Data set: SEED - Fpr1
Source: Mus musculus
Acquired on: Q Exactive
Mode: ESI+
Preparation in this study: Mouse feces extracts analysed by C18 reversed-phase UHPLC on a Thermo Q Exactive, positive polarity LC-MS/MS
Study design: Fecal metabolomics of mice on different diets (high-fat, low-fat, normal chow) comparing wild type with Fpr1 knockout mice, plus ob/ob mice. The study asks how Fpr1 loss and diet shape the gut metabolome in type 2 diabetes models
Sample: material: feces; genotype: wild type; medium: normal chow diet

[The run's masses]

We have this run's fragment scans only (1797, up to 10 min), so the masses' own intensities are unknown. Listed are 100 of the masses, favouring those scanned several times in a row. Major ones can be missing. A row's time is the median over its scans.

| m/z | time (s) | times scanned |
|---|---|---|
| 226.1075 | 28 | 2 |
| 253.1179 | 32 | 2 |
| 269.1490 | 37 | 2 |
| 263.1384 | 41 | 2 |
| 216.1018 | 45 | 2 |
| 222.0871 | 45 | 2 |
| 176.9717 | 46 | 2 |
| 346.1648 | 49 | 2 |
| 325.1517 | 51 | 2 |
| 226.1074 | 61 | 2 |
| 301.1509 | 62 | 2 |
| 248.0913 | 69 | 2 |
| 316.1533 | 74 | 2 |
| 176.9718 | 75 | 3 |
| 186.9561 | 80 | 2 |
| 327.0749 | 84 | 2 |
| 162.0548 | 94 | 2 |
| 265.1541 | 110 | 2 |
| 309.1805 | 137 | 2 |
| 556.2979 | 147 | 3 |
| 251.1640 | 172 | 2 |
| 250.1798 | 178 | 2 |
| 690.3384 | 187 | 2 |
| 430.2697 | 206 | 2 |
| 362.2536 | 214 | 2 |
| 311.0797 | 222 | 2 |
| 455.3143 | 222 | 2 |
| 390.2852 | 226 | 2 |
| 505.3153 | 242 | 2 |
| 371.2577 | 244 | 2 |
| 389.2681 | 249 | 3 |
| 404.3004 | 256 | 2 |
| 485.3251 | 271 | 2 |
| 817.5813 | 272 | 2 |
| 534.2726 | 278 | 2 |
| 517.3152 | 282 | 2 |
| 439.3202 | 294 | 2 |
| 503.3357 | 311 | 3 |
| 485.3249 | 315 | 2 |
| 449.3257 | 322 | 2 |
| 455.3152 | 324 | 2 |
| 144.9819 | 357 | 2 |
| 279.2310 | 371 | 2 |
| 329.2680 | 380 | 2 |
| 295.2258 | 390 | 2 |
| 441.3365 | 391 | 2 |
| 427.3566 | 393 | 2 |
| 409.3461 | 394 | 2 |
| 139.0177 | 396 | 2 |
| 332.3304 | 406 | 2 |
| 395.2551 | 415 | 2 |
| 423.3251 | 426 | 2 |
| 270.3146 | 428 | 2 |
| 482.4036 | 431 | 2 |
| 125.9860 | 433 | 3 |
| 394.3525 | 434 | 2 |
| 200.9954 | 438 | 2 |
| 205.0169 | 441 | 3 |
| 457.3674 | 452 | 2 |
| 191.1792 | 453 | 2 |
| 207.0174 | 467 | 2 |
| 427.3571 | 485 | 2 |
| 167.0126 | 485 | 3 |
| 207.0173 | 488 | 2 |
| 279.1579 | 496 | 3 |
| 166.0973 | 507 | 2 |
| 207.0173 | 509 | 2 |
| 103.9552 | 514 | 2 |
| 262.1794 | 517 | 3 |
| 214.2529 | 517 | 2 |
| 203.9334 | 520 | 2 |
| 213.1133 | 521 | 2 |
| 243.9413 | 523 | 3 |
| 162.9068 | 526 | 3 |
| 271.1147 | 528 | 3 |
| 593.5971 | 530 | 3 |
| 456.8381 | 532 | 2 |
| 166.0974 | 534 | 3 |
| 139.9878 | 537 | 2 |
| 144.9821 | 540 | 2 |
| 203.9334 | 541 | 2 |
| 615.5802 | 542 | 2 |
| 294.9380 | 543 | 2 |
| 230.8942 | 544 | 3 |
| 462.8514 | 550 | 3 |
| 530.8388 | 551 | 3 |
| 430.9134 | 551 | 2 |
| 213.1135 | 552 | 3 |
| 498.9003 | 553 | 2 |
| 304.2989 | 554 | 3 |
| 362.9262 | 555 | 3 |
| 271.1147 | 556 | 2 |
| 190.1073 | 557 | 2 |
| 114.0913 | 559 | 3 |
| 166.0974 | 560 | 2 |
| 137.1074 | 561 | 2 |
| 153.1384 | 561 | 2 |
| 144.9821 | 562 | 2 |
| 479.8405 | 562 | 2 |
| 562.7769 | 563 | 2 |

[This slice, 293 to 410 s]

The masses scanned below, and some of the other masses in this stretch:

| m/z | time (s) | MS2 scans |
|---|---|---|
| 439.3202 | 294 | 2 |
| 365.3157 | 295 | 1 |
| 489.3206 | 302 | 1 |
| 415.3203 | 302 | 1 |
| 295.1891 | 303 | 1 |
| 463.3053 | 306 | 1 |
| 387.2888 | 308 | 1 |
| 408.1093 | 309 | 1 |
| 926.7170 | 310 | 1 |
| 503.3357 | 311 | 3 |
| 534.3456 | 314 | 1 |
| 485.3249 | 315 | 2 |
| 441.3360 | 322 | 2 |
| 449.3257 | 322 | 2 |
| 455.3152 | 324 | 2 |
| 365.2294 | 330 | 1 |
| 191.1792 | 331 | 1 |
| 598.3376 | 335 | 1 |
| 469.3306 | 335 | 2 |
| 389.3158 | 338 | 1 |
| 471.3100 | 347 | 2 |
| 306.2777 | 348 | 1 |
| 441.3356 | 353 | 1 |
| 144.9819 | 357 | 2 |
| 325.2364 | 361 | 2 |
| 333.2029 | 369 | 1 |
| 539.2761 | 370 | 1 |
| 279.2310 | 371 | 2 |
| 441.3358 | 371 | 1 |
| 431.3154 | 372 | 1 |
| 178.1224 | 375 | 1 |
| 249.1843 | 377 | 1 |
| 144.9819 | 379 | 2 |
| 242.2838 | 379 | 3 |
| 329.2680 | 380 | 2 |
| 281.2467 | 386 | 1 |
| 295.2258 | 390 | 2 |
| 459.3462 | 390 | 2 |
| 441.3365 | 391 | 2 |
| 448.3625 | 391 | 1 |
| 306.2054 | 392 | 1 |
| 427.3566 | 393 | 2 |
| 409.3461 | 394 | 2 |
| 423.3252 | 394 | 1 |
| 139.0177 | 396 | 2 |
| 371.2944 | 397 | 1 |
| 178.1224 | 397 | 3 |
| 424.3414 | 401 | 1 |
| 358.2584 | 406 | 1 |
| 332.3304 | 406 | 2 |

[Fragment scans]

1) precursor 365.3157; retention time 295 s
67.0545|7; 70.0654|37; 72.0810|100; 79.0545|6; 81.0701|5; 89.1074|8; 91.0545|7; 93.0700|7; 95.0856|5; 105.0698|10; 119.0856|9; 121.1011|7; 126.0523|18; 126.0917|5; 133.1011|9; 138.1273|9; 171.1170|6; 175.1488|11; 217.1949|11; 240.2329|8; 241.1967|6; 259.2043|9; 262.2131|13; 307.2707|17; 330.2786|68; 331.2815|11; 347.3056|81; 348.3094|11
Tentatively the lipid FA 18:3;O amide of putrescine (C22H40N2O2, [M+H]+).
Annotated peaks:
- 67.0545 C5H7+
- 70.0654 C4H8N+
- 72.0810 C4H10N+
- 79.0545 C6H7+
- 81.0701 C6H9+
- 89.1074 C4H13N2+
- 91.0545 C7H7+
- 93.0700 C7H9+
- 95.0856 C7H11+
- 105.0698 C8H9+
- 119.0856 C9H11+
- 121.1011 C9H13+
- 126.0917 C7H12NO+
- 133.1011 C10H13+
- 138.1273 C9H16N+
- 171.1170 C13H15+
- 175.1488 C13H19+ loss of C9H22N2O2
- 217.1949 C16H25+ loss of C6H16N2O2
- 240.2329 C15H30NO+ loss of C7H11NO
- 330.2786 C22H36NO+ loss of H2O + NH3
- 347.3056 C22H39N2O+ loss of H2O

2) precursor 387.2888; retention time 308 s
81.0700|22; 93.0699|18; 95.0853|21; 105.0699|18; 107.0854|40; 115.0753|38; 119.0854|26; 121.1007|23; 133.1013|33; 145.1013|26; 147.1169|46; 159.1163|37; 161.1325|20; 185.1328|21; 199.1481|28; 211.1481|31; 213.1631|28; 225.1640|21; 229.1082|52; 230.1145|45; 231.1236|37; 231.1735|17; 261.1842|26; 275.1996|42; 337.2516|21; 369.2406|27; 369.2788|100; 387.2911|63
[M+H-2H2O]+ of C25H42O5; a weak lead is Cholic Acid, Methyl Ester, COC(=O)CCC(C)C1CCC2C3C(O)CC4CC(O)CCC4(C)C3CC(O)C12C or something close to it. Class: Steroids and steroid derivatives.
Annotated peaks:
- 81.0700 C6H9+
- 93.0699 C7H9+
- 95.0853 C7H11+
- 105.0699 C8H9+
- 107.0854 C8H11+
- 115.0753 C6H11O2+
- 119.0854 C9H11+
- 121.1007 C9H13+
- 133.1013 C10H13+
- 145.1013 C11H13+
- 147.1169 C11H15+
- 159.1163 C12H15+
- 161.1325 C12H17+
- 185.1328 C14H17+
- 199.1481 C15H19+ loss of C10H20O3
- 211.1481 C16H19+ loss of C9H20O3
- 213.1631 C16H21+ loss of C9H18O3
- 225.1640 C17H21+ loss of C8H18O3
- 231.1735 C16H23O+ loss of C9H16O2
- 261.1842 C17H25O2+ loss of C8H14O
- 275.1996 C18H27O2+ loss of C7H12O
- 337.2516 C24H33O+
- 369.2788 C25H37O2+ loss of H2O
- 387.2911 C25H39O3+ (precursor)
Candidates for C25H42O5 [M+H-2H2O]+, with the chance of each:
- Cholic Acid, Methyl Ester, COC(=O)CCC(C)C1CCC2C3C(O)CC4CC(O)CCC4(C)C3CC(O)C12C (0.22)
- COC(=O)CCC(C)C1CCC2C3CCC4(O)CC(O)CCC4(C)C3CC(O)C12C (0.04)
- COC(=O)CCC(C)C1CCC2(O)C3C(O)CC4CC(O)CCC4(C)C3CCC12C (0.04)
- COC(=O)CCC(C)C1CCC2(O)C3CCC4CC(O)CCC4(C)C3CC(O)C12C (in silico) (0.03)
- COC(=O)CCC(C)C1CC(O)C2C3C(O)CC4CC(O)CCC4(C)C3CCC12C (0.03)
- other (0.64)

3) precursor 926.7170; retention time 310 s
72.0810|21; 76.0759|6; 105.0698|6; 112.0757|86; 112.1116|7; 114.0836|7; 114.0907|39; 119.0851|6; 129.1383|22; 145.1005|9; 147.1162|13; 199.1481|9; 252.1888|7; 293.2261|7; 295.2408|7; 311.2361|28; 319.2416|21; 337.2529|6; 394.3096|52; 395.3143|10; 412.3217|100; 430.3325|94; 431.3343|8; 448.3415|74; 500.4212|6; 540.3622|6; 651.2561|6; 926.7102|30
Best ion formula, uncertain: C55H96N3O8+.
Annotated peaks:
- 72.0810 C4H10N+
- 76.0759 C3H10NO+
- 105.0698 C8H9+
- 112.0757 C6H10NO+
- 112.1116 C7H14N+
- 114.0907 C6H12NO+
- 119.0851 C9H11+
- 129.1383 C7H17N2+
- 145.1005 C11H13+
- 147.1162 C11H15+
- 199.1481 C15H19+
- 293.2261 C22H29+
- 295.2408 C22H31+
- 311.2361 C22H31O+
- 319.2416 C24H31+
- 337.2529 C24H33O+
- 394.3096 C27H40NO+
- 412.3217 C27H42NO2+
- 430.3325 C27H44NO3+
- 448.3415 C27H46NO4+
- 500.4212 C31H54N3O2+
- 540.3622 C28H50N3O7+
- 926.7102 C55H96N3O8+ (precursor)
Candidates for C55H95N3O8 [M+H]+, with the chance of each:
- CC(CCC(=O)NCCCCNCCCNC(=O)CCC(C)C1CCC2C3C(O)CC4CC(O)CCC4(C)C3CC(O)C12C)C1CCC2C3C(O)CC4CC(O)CCC4(C)C3CC(O)C12C (0.45)
- other (0.55)

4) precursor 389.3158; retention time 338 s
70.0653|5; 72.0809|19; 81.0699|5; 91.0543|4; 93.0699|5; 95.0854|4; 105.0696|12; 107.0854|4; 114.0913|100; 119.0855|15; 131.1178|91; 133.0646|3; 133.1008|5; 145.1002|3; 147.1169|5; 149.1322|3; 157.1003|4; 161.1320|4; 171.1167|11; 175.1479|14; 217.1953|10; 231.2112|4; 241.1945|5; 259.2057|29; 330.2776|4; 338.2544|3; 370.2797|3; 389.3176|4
Candidate ion formulas, none certain: C24H41N2O2+ 0.73. Top candidate: [M+H]+ of C24H40N2O2. Under C24H41N2O2+: fragment formulas: 330.2776 C22H36NO+, 259.2057 C18H27O+, 241.1945 C18H25+, 231.2112 C17H27+, 217.1953 C16H25+, 175.1479 C13H19+, 171.1167 C13H15+, 157.1003 C12H13+, 147.1169 C11H15+, 133.1008 C10H13+, 131.1178 C6H15N2O+, 119.0855 C9H11+, 114.0913 C6H12NO+, 105.0696 C8H9+, 93.0699 C7H9+, 81.0699 C6H9+, 72.0809 C4H10N+, 70.0653 C4H8N+.

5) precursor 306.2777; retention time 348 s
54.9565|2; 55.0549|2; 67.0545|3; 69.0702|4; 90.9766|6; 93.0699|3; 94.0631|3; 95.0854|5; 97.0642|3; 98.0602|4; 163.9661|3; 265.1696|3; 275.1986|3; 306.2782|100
Best ion formula, uncertain: C20H36NO+.
Annotated peaks:
- 55.0549 C4H7+
- 67.0545 C5H7+
- 69.0702 C5H9+
- 93.0699 C7H9+
- 95.0854 C7H11+
- 97.0642 C6H9O+
- 98.0602 C5H8NO+
- 306.2782 C20H36NO+ (precursor)

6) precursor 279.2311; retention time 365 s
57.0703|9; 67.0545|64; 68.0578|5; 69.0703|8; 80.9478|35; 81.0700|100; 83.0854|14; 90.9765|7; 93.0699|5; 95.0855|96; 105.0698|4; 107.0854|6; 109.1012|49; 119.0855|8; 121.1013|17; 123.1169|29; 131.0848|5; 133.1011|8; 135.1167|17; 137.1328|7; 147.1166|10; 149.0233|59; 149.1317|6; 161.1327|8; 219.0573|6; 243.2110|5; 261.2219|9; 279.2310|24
The ion is C18H31O2+. Class: Fatty Acyls.
Annotated peaks:
- 57.0703 C4H9+
- 67.0545 C5H7+
- 69.0703 C5H9+
- 81.0700 C6H9+ loss of C12H22O2
- 83.0854 C6H11+ loss of C12H20O2
- 93.0699 C7H9+ loss of C11H22O2
- 95.0855 C7H11+ loss of C11H20O2
- 105.0698 C8H9+ loss of C10H22O2
- 107.0854 C8H11+ loss of C10H20O2
- 109.1012 C8H13+ loss of C10H18O2
- 119.0855 C9H11+ loss of C9H20O2
- 121.1013 C9H13+ loss of C9H18O2
- 123.1169 C9H15+ loss of C9H16O2
- 131.0848 C10H11+
- 133.1011 C10H13+ loss of C8H18O2
- 135.1167 C10H15+ loss of C8H16O2
- 137.1328 C10H17+ loss of C8H14O2
- 147.1166 C11H15+ loss of C7H16O2
- 149.1317 C11H17+ loss of C7H14O2
- 161.1327 C12H17+ loss of C6H14O2
- 243.2110 C18H27+ loss of 2 H2O
- 261.2219 C18H29O+ loss of H2O
- 279.2310 C18H31O2+ (precursor)

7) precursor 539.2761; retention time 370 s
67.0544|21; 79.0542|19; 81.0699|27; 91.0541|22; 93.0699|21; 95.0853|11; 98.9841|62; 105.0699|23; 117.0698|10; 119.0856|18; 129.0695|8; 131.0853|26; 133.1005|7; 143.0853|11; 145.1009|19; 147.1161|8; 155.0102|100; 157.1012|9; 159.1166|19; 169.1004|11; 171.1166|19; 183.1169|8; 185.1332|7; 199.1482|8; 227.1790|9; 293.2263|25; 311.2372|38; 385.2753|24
Tentatively the lipid LPG 22:6 (C28H45O9P, [M+H-H2O]+). This ion alone may not settle the call.
Annotated peaks:
- 67.0544 C5H7+
- 79.0542 C6H7+
- 81.0699 C6H9+
- 91.0541 C7H7+
- 93.0699 C7H9+
- 95.0853 C7H11+
- 98.9841 H4O4P+
- 105.0699 C8H9+
- 117.0698 C9H9+
- 119.0856 C9H11+
- 129.0695 C10H9+
- 131.0853 C10H11+
- 133.1005 C10H13+
- 143.0853 C11H11+
- 145.1009 C11H13+
- 147.1161 C11H15+
- 155.0102 C3H8O5P+
- 157.1012 C12H13+
- 159.1166 C12H15+
- 169.1004 C13H13+
- 171.1166 C13H15+
- 183.1169 C14H15+
- 185.1332 C14H17+
- 199.1482 C15H19+
- 227.1790 C17H23+
- 293.2263 C22H29+
- 311.2372 C22H31O+
- 385.2753 C25H37O3+ loss of C3H7O5P

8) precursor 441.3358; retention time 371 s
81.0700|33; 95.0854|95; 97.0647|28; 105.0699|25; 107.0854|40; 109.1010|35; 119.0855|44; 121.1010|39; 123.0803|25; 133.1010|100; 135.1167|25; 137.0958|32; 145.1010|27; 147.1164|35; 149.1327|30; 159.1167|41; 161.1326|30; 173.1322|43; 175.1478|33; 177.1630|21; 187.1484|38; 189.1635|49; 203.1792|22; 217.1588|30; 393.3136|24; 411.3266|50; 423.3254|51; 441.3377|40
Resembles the [M+H-H2O]+ spectrum of Asiatic Acid (CC1CCC2(C(=O)O)CCC3(C)C(=CCC4C5(C)CC(O)C(O)C(C)(CO)C5CCC43C)C2C1C, m/z 471.3469); the precursor differs by -CH2O. That gives C29H45O3+. Treat the relationship as a lead only.
Annotated peaks:
- 81.0700 C6H9+
- 95.0854 C7H11+
- 105.0699 C8H9+
- 107.0854 C8H11+
- 109.1010 C8H13+
- 119.0855 C9H11+
- 121.1010 C9H13+
- 133.1010 C10H13+
- 135.1167 C10H15+
- 145.1010 C11H13+
- 147.1164 C11H15+
- 149.1327 C11H17+
- 159.1167 C12H15+
- 161.1326 C12H17+
- 173.1322 C13H17+
- 175.1478 C13H19+
- 177.1630 C13H21+
- 187.1484 C14H19+
- 189.1635 C14H21+
- 203.1792 C15H23+
- 217.1588 C15H21O+
- 423.3254 C29H43O2+ loss of H2O
- 441.3377 C29H45O3+ (precursor)

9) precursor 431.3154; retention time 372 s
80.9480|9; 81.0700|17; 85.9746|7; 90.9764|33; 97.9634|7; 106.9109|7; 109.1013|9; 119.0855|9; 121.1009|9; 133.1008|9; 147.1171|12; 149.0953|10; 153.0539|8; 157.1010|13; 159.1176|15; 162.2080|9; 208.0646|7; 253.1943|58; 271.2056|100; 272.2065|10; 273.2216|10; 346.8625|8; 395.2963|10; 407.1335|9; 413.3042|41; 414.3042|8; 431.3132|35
The ion is C27H43O4+. Class: Steroids and steroid derivatives.
Annotated peaks:
- 81.0700 C6H9+
- 109.1013 C8H13+
- 119.0855 C9H11+
- 121.1009 C9H13+
- 133.1008 C10H13+
- 147.1171 C11H15+
- 149.0953 C10H13O+
- 153.0539 C8H9O3+
- 157.1010 C12H13+
- 159.1176 C12H15+
- 253.1943 C19H25+ loss of C8H18O4
- 271.2056 C19H27O+ loss of C8H16O3
- 273.2216 C19H29O+ loss of C8H14O3
- 395.2963 C27H39O2+ loss of 2 H2O
- 413.3042 C27H41O3+ loss of H2O
- 431.3132 C27H43O4+ (precursor)

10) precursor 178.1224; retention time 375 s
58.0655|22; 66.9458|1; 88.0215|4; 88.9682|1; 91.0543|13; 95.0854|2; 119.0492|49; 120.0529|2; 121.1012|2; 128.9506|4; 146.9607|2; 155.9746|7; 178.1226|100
The ion is C11H16NO+.
Annotated peaks:
- 58.0655 C3H8N+ loss of C8H8O
- 91.0543 C7H7+ loss of C4H9NO
- 119.0492 C8H7O+ loss of C3H9N
- 178.1226 C11H16NO+ (precursor)
Candidates for C11H16NO [M]+, with the chance of each:
- (3-formylphenyl)methyl-trimethylazanium, C[N+](C)(C)Cc1cccc(C=O)c1 (0.34)
- (2-formylphenyl)methyl-trimethylazanium, C[N+](C)(C)Cc1ccccc1C=O (0.27)
- trimethyl(phenacyl)azanium, C[N+](C)(C)CC(=O)c1ccccc1 (0.16)
- (4-formylphenyl)methyl-trimethylazanium, C[N+](C)(C)Cc1ccc(C=O)cc1 (0.04)
- other (0.19)

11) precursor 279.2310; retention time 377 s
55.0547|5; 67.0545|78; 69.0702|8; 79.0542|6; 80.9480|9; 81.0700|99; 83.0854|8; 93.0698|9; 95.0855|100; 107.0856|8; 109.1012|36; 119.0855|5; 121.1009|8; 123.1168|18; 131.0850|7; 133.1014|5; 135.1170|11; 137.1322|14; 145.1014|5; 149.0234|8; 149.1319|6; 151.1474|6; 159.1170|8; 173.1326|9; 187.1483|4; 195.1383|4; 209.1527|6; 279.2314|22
The ion is C18H31O2+. Class: Fatty Acyls.
Annotated peaks:
- 55.0547 C4H7+
- 67.0545 C5H7+
- 69.0702 C5H9+
- 79.0542 C6H7+
- 81.0700 C6H9+ loss of C12H22O2
- 83.0854 C6H11+ loss of C12H20O2
- 93.0698 C7H9+ loss of C11H22O2
- 95.0855 C7H11+ loss of C11H20O2
- 107.0856 C8H11+ loss of C10H20O2
- 109.1012 C8H13+ loss of C10H18O2
- 119.0855 C9H11+ loss of C9H20O2
- 121.1009 C9H13+ loss of C9H18O2
- 123.1168 C9H15+ loss of C9H16O2
- 131.0850 C10H11+
- 133.1014 C10H13+ loss of C8H18O2
- 135.1170 C10H15+ loss of C8H16O2
- 137.1322 C10H17+ loss of C8H14O2
- 145.1014 C11H13+
- 149.1319 C11H17+ loss of C7H14O2
- 151.1474 C11H19+ loss of C7H12O2
- 195.1383 C12H19O2+ loss of C6H12
- 209.1527 C13H21O2+ loss of C5H10
- 279.2314 C18H31O2+ (precursor)

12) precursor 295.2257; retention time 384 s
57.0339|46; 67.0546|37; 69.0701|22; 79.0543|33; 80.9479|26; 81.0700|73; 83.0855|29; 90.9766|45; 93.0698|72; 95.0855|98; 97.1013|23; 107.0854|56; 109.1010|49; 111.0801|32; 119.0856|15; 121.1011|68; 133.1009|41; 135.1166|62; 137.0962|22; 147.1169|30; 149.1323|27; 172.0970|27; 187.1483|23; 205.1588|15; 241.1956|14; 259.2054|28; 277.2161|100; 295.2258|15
The ion is C18H31O3+.
Annotated peaks:
- 57.0339 C3H5O+
- 67.0546 C5H7+
- 69.0701 C5H9+
- 79.0543 C6H7+
- 81.0700 C6H9+
- 83.0855 C6H11+
- 93.0698 C7H9+
- 95.0855 C7H11+
- 97.1013 C7H13+ loss of C11H18O3
- 107.0854 C8H11+ loss of C10H20O3
- 109.1010 C8H13+ loss of C10H18O3
- 111.0801 C7H11O+ loss of C11H20O2
- 119.0856 C9H11+ loss of C9H20O3
- 121.1011 C9H13+ loss of C9H18O3
- 133.1009 C10H13+ loss of C8H18O3
- 135.1166 C10H15+ loss of C8H16O3
- 137.0962 C9H13O+ loss of C9H18O2
- 147.1169 C11H15+ loss of C7H16O3
- 149.1323 C11H17+ loss of C7H14O3
- 205.1588 C14H21O+ loss of C4H10O2
- 241.1956 C18H25+ loss of 3 H2O
- 259.2054 C18H27O+ loss of 2 H2O
- 277.2161 C18H29O2+ loss of H2O
- 295.2258 C18H31O3+ (precursor)

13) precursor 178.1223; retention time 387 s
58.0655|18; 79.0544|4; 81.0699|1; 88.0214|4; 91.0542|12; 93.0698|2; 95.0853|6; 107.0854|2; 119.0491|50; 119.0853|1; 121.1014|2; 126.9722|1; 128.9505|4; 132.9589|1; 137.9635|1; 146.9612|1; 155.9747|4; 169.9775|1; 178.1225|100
The ion is C11H16NO+.
Annotated peaks:
- 58.0655 C3H8N+ loss of C8H8O
- 79.0544 C6H7+ loss of C5H9NO
- 91.0542 C7H7+ loss of C4H9NO
- 95.0853 C7H11+ loss of C4H5NO
- 119.0491 C8H7O+ loss of C3H9N
- 178.1225 C11H16NO+ (precursor)
Candidates for C11H16NO [M]+, with the chance of each:
- (3-formylphenyl)methyl-trimethylazanium, C[N+](C)(C)Cc1cccc(C=O)c1 (0.34)
- (2-formylphenyl)methyl-trimethylazanium, C[N+](C)(C)Cc1ccccc1C=O (0.27)
- trimethyl(phenacyl)azanium, C[N+](C)(C)CC(=O)c1ccccc1 (0.16)
- (4-formylphenyl)methyl-trimethylazanium, C[N+](C)(C)Cc1ccc(C=O)cc1 (0.04)
- other (0.19)

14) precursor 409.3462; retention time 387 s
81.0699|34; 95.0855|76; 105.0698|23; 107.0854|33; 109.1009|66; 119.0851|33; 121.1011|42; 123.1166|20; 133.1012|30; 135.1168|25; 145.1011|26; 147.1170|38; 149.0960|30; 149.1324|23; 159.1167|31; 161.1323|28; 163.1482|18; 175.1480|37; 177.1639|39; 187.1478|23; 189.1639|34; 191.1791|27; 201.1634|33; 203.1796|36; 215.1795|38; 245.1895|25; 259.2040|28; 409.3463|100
The ion is C29H45O+.
Annotated peaks:
- 81.0699 C6H9+
- 95.0855 C7H11+
- 105.0698 C8H9+
- 107.0854 C8H11+
- 109.1009 C8H13+
- 119.0851 C9H11+
- 121.1011 C9H13+
- 123.1166 C9H15+
- 133.1012 C10H13+
- 135.1168 C10H15+
- 145.1011 C11H13+
- 147.1170 C11H15+
- 149.0960 C10H13O+
- 149.1324 C11H17+
- 159.1167 C12H15+
- 161.1323 C12H17+
- 163.1482 C12H19+
- 175.1480 C13H19+
- 177.1639 C13H21+
- 187.1478 C14H19+
- 189.1639 C14H21+
- 191.1791 C14H23+
- 201.1634 C15H21+
- 203.1796 C15H23+
- 215.1795 C16H23+ loss of C13H22O
- 245.1895 C17H25O+ loss of C12H20
- 409.3463 C29H45O+ (precursor)

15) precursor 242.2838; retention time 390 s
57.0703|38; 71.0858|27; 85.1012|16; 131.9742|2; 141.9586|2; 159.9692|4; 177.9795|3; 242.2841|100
The ion is C16H36N+. Class: Organonitrogen compounds.
Annotated peaks:
- 57.0703 C4H9+ loss of C12H27N
- 71.0858 C5H11+ loss of C11H25N
- 85.1012 C6H13+ loss of C10H23N
- 242.2841 C16H36N+ (precursor)

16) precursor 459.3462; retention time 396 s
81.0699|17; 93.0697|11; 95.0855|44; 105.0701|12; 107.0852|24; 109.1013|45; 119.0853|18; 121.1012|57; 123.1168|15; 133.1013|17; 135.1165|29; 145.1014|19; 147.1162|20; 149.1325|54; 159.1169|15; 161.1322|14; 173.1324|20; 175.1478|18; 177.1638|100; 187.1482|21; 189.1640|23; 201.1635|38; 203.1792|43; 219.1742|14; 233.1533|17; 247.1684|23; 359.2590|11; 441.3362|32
C29H47O4+; most likely C29H46O4 as [M+H]+. No structure assigned. Class: Prenol lipids.
Annotated peaks:
- 81.0699 C6H9+
- 93.0697 C7H9+
- 95.0855 C7H11+
- 105.0701 C8H9+
- 107.0852 C8H11+
- 109.1013 C8H13+
- 119.0853 C9H11+
- 121.1012 C9H13+
- 123.1168 C9H15+
- 133.1013 C10H13+
- 135.1165 C10H15+
- 145.1014 C11H13+
- 147.1162 C11H15+
- 149.1325 C11H17+
- 159.1169 C12H15+
- 161.1322 C12H17+
- 173.1324 C13H17+
- 175.1478 C13H19+
- 177.1638 C13H21+
- 187.1482 C14H19+
- 189.1640 C14H21+
- 201.1635 C15H21+
- 203.1792 C15H23+
- 219.1742 C15H23O+
- 233.1533 C15H21O2+
- 247.1684 C16H23O2+
- 359.2590 C23H35O3+ loss of C6H12O
- 441.3362 C29H45O3+ loss of H2O

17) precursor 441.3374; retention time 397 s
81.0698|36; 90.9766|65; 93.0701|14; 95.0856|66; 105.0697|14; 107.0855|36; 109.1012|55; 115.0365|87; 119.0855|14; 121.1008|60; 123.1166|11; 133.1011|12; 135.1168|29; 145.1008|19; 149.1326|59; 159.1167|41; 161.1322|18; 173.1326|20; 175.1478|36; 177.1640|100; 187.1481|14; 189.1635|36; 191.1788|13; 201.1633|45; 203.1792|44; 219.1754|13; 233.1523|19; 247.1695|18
Elutes with scan 16, and the two masses fit one molecule, C29H46O4, as [M+H]+ there and [M+H-H2O]+ here. So this ion is probably C29H45O3+.
Annotated peaks:
- 81.0698 C6H9+
- 93.0701 C7H9+
- 95.0856 C7H11+
- 105.0697 C8H9+
- 107.0855 C8H11+
- 109.1012 C8H13+
- 119.0855 C9H11+
- 121.1008 C9H13+
- 123.1166 C9H15+
- 133.1011 C10H13+
- 135.1168 C10H15+
- 145.1008 C11H13+
- 149.1326 C11H17+
- 159.1167 C12H15+
- 161.1322 C12H17+
- 173.1326 C13H17+
- 175.1478 C13H19+
- 177.1640 C13H21+
- 187.1481 C14H19+
- 189.1635 C14H21+
- 191.1788 C14H23+
- 201.1633 C15H21+
- 203.1792 C15H23+
- 247.1695 C16H23O2+ loss of C13H22O

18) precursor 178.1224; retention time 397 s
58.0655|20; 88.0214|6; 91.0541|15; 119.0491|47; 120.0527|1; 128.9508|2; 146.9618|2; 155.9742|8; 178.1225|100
The ion is C11H16NO+. Class: Benzene and substituted derivatives.
Annotated peaks:
- 58.0655 C3H8N+ loss of C8H8O
- 91.0541 C7H7+ loss of C4H9NO
- 119.0491 C8H7O+ loss of C3H9N
- 178.1225 C11H16NO+ (precursor)
Candidates for C11H16NO [M]+, with the chance of each:
- (3-formylphenyl)methyl-trimethylazanium, C[N+](C)(C)Cc1cccc(C=O)c1 (0.34)
- (2-formylphenyl)methyl-trimethylazanium, C[N+](C)(C)Cc1ccccc1C=O (0.27)
- trimethyl(phenacyl)azanium, C[N+](C)(C)CC(=O)c1ccccc1 (0.16)
- (4-formylphenyl)methyl-trimethylazanium, C[N+](C)(C)Cc1ccc(C=O)cc1 (0.04)
- other (0.19)

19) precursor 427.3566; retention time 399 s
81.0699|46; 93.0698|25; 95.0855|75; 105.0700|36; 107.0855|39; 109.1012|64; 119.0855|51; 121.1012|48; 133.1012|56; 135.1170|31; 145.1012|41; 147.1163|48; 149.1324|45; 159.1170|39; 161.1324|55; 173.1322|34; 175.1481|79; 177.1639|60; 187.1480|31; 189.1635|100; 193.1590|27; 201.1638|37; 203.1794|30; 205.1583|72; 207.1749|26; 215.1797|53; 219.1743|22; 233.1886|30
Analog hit: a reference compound | CC(=CCCC(C)C1CCC2(C)C3=CCC4C(C)(C)C(=O)CCC4(C)C3CCC12C)C(=O)O | [M+H]+ | delta -27.9949 | -CO. So [M+H]+ of C29H46O2. Treat the relationship as a lead only.
Annotated peaks:
- 81.0699 C6H9+
- 93.0698 C7H9+
- 95.0855 C7H11+
- 105.0700 C8H9+
- 107.0855 C8H11+
- 109.1012 C8H13+
- 119.0855 C9H11+
- 121.1012 C9H13+
- 133.1012 C10H13+
- 135.1170 C10H15+
- 145.1012 C11H13+
- 147.1163 C11H15+
- 149.1324 C11H17+
- 159.1170 C12H15+
- 161.1324 C12H17+
- 173.1322 C13H17+
- 175.1481 C13H19+
- 177.1639 C13H21+
- 187.1480 C14H19+
- 189.1635 C14H21+
- 193.1590 C13H21O+
- 201.1638 C15H21+
- 203.1794 C15H23+
- 205.1583 C14H21O+
- 207.1749 C14H23O+
- 215.1797 C16H23+
- 219.1743 C15H23O+

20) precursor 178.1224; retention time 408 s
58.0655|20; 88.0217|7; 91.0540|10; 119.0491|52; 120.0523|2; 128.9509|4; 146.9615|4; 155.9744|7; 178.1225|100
The ion is C11H16NO+.
Annotated peaks:
- 58.0655 C3H8N+ loss of C8H8O
- 91.0540 C7H7+ loss of C4H9NO
- 119.0491 C8H7O+ loss of C3H9N
- 178.1225 C11H16NO+ (precursor)
Candidates for C11H16NO [M]+, with the chance of each:
- (3-formylphenyl)methyl-trimethylazanium, C[N+](C)(C)Cc1cccc(C=O)c1 (0.34)
- (2-formylphenyl)methyl-trimethylazanium, C[N+](C)(C)Cc1ccccc1C=O (0.27)
- trimethyl(phenacyl)azanium, C[N+](C)(C)CC(=O)c1ccccc1 (0.16)
- (4-formylphenyl)methyl-trimethylazanium, C[N+](C)(C)Cc1ccc(C=O)cc1 (0.04)
- other (0.19)

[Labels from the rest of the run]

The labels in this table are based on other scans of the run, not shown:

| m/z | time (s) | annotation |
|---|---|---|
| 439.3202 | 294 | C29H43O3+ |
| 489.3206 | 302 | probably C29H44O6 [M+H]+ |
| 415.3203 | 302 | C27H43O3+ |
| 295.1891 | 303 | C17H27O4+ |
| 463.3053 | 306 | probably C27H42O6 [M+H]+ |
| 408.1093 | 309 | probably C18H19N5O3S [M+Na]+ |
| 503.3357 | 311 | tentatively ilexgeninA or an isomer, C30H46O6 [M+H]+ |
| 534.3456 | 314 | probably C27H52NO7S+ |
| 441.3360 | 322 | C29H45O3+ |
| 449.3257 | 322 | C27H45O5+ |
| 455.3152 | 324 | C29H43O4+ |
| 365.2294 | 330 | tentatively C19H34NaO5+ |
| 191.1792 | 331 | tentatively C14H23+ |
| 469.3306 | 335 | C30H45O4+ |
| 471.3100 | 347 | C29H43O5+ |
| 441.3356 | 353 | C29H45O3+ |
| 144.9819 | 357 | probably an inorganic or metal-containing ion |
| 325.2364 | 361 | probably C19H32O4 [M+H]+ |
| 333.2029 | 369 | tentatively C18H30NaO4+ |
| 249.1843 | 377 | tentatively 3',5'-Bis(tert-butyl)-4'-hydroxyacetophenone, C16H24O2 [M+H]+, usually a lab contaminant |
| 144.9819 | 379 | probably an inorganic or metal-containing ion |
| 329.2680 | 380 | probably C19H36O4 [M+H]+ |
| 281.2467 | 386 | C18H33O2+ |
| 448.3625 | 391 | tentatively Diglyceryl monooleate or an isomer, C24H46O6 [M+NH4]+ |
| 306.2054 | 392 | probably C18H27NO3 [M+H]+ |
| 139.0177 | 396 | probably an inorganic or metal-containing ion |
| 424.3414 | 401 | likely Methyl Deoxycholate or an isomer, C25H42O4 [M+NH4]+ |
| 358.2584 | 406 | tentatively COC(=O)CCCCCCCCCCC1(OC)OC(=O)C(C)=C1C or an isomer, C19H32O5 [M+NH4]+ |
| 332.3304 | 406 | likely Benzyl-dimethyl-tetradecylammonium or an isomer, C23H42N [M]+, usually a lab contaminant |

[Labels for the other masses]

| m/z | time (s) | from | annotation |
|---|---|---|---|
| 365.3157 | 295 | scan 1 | tentatively FA 18:3;O amide of putrescine, C22H40N2O2 [M+H]+ |
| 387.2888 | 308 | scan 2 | tentatively Cholic Acid, Methyl Ester or an isomer, C25H42O5 [M+H-2H2O]+ |
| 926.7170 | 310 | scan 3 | tentatively C55H96N3O8+ |
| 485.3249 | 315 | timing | probably [M+H-H2O]+ of the molecule that gives 503.3357 (tentatively ilexgeninA or an isomer) |
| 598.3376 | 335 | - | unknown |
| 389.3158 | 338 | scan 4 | unknown |
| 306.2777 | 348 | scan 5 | tentatively C20H36NO+ |
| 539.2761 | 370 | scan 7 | tentatively LPG 22:6, C28H45O9P [M+H-H2O]+ |
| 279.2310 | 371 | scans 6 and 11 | C18H31O2+ |
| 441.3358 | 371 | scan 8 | C29H45O3+ |
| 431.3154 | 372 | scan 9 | C27H43O4+ |
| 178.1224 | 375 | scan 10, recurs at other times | C11H16NO+ (perhaps background, or a peak's tail) |
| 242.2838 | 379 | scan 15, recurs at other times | C16H36N+ (perhaps background, or a peak's tail) |
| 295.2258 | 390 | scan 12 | C18H31O3+ |
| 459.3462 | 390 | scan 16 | probably C29H46O4 [M+H]+ |
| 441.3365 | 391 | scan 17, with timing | probably [M+H-H2O]+ of the molecule that gives 459.3462 (C29H46O4) |
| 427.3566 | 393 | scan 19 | probably C29H46O2 [M+H]+ |
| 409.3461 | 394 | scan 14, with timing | probably [M+H-H2O]+ of the molecule that gives 427.3566 (C29H46O2) |
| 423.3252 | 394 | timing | probably [M+H-2H2O]+ of the molecule that gives 459.3462 (C29H46O4) |
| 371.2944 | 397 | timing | probably [M+H-2H2O]+ of the molecule that gives 424.3414 (likely Methyl Deoxycholate or an isomer) |
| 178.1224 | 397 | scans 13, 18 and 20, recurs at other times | C11H16NO+ (perhaps background, or a peak's tail) |

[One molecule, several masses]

- At 311 s, 2 masses probably come from one molecule, tentatively ilexgeninA or an isomer (C30H46O6): 503.3357 [M+H]+ and 485.3249 [M+H-H2O]+.
- At 390 s, 3 masses probably come from one molecule, C29H46O4: 459.3462 [M+H]+, 441.3365 [M+H-H2O]+ and 423.3252 [M+H-2H2O]+.
- At 393 s, 2 masses probably come from one molecule, C29H46O2: 427.3566 [M+H]+ and 409.3461 [M+H-H2O]+.
- At 401 s, 2 masses probably come from one molecule, likely Methyl Deoxycholate or an isomer (C25H42O4): 424.3414 [M+NH4]+ and 371.2944 [M+H-2H2O]+.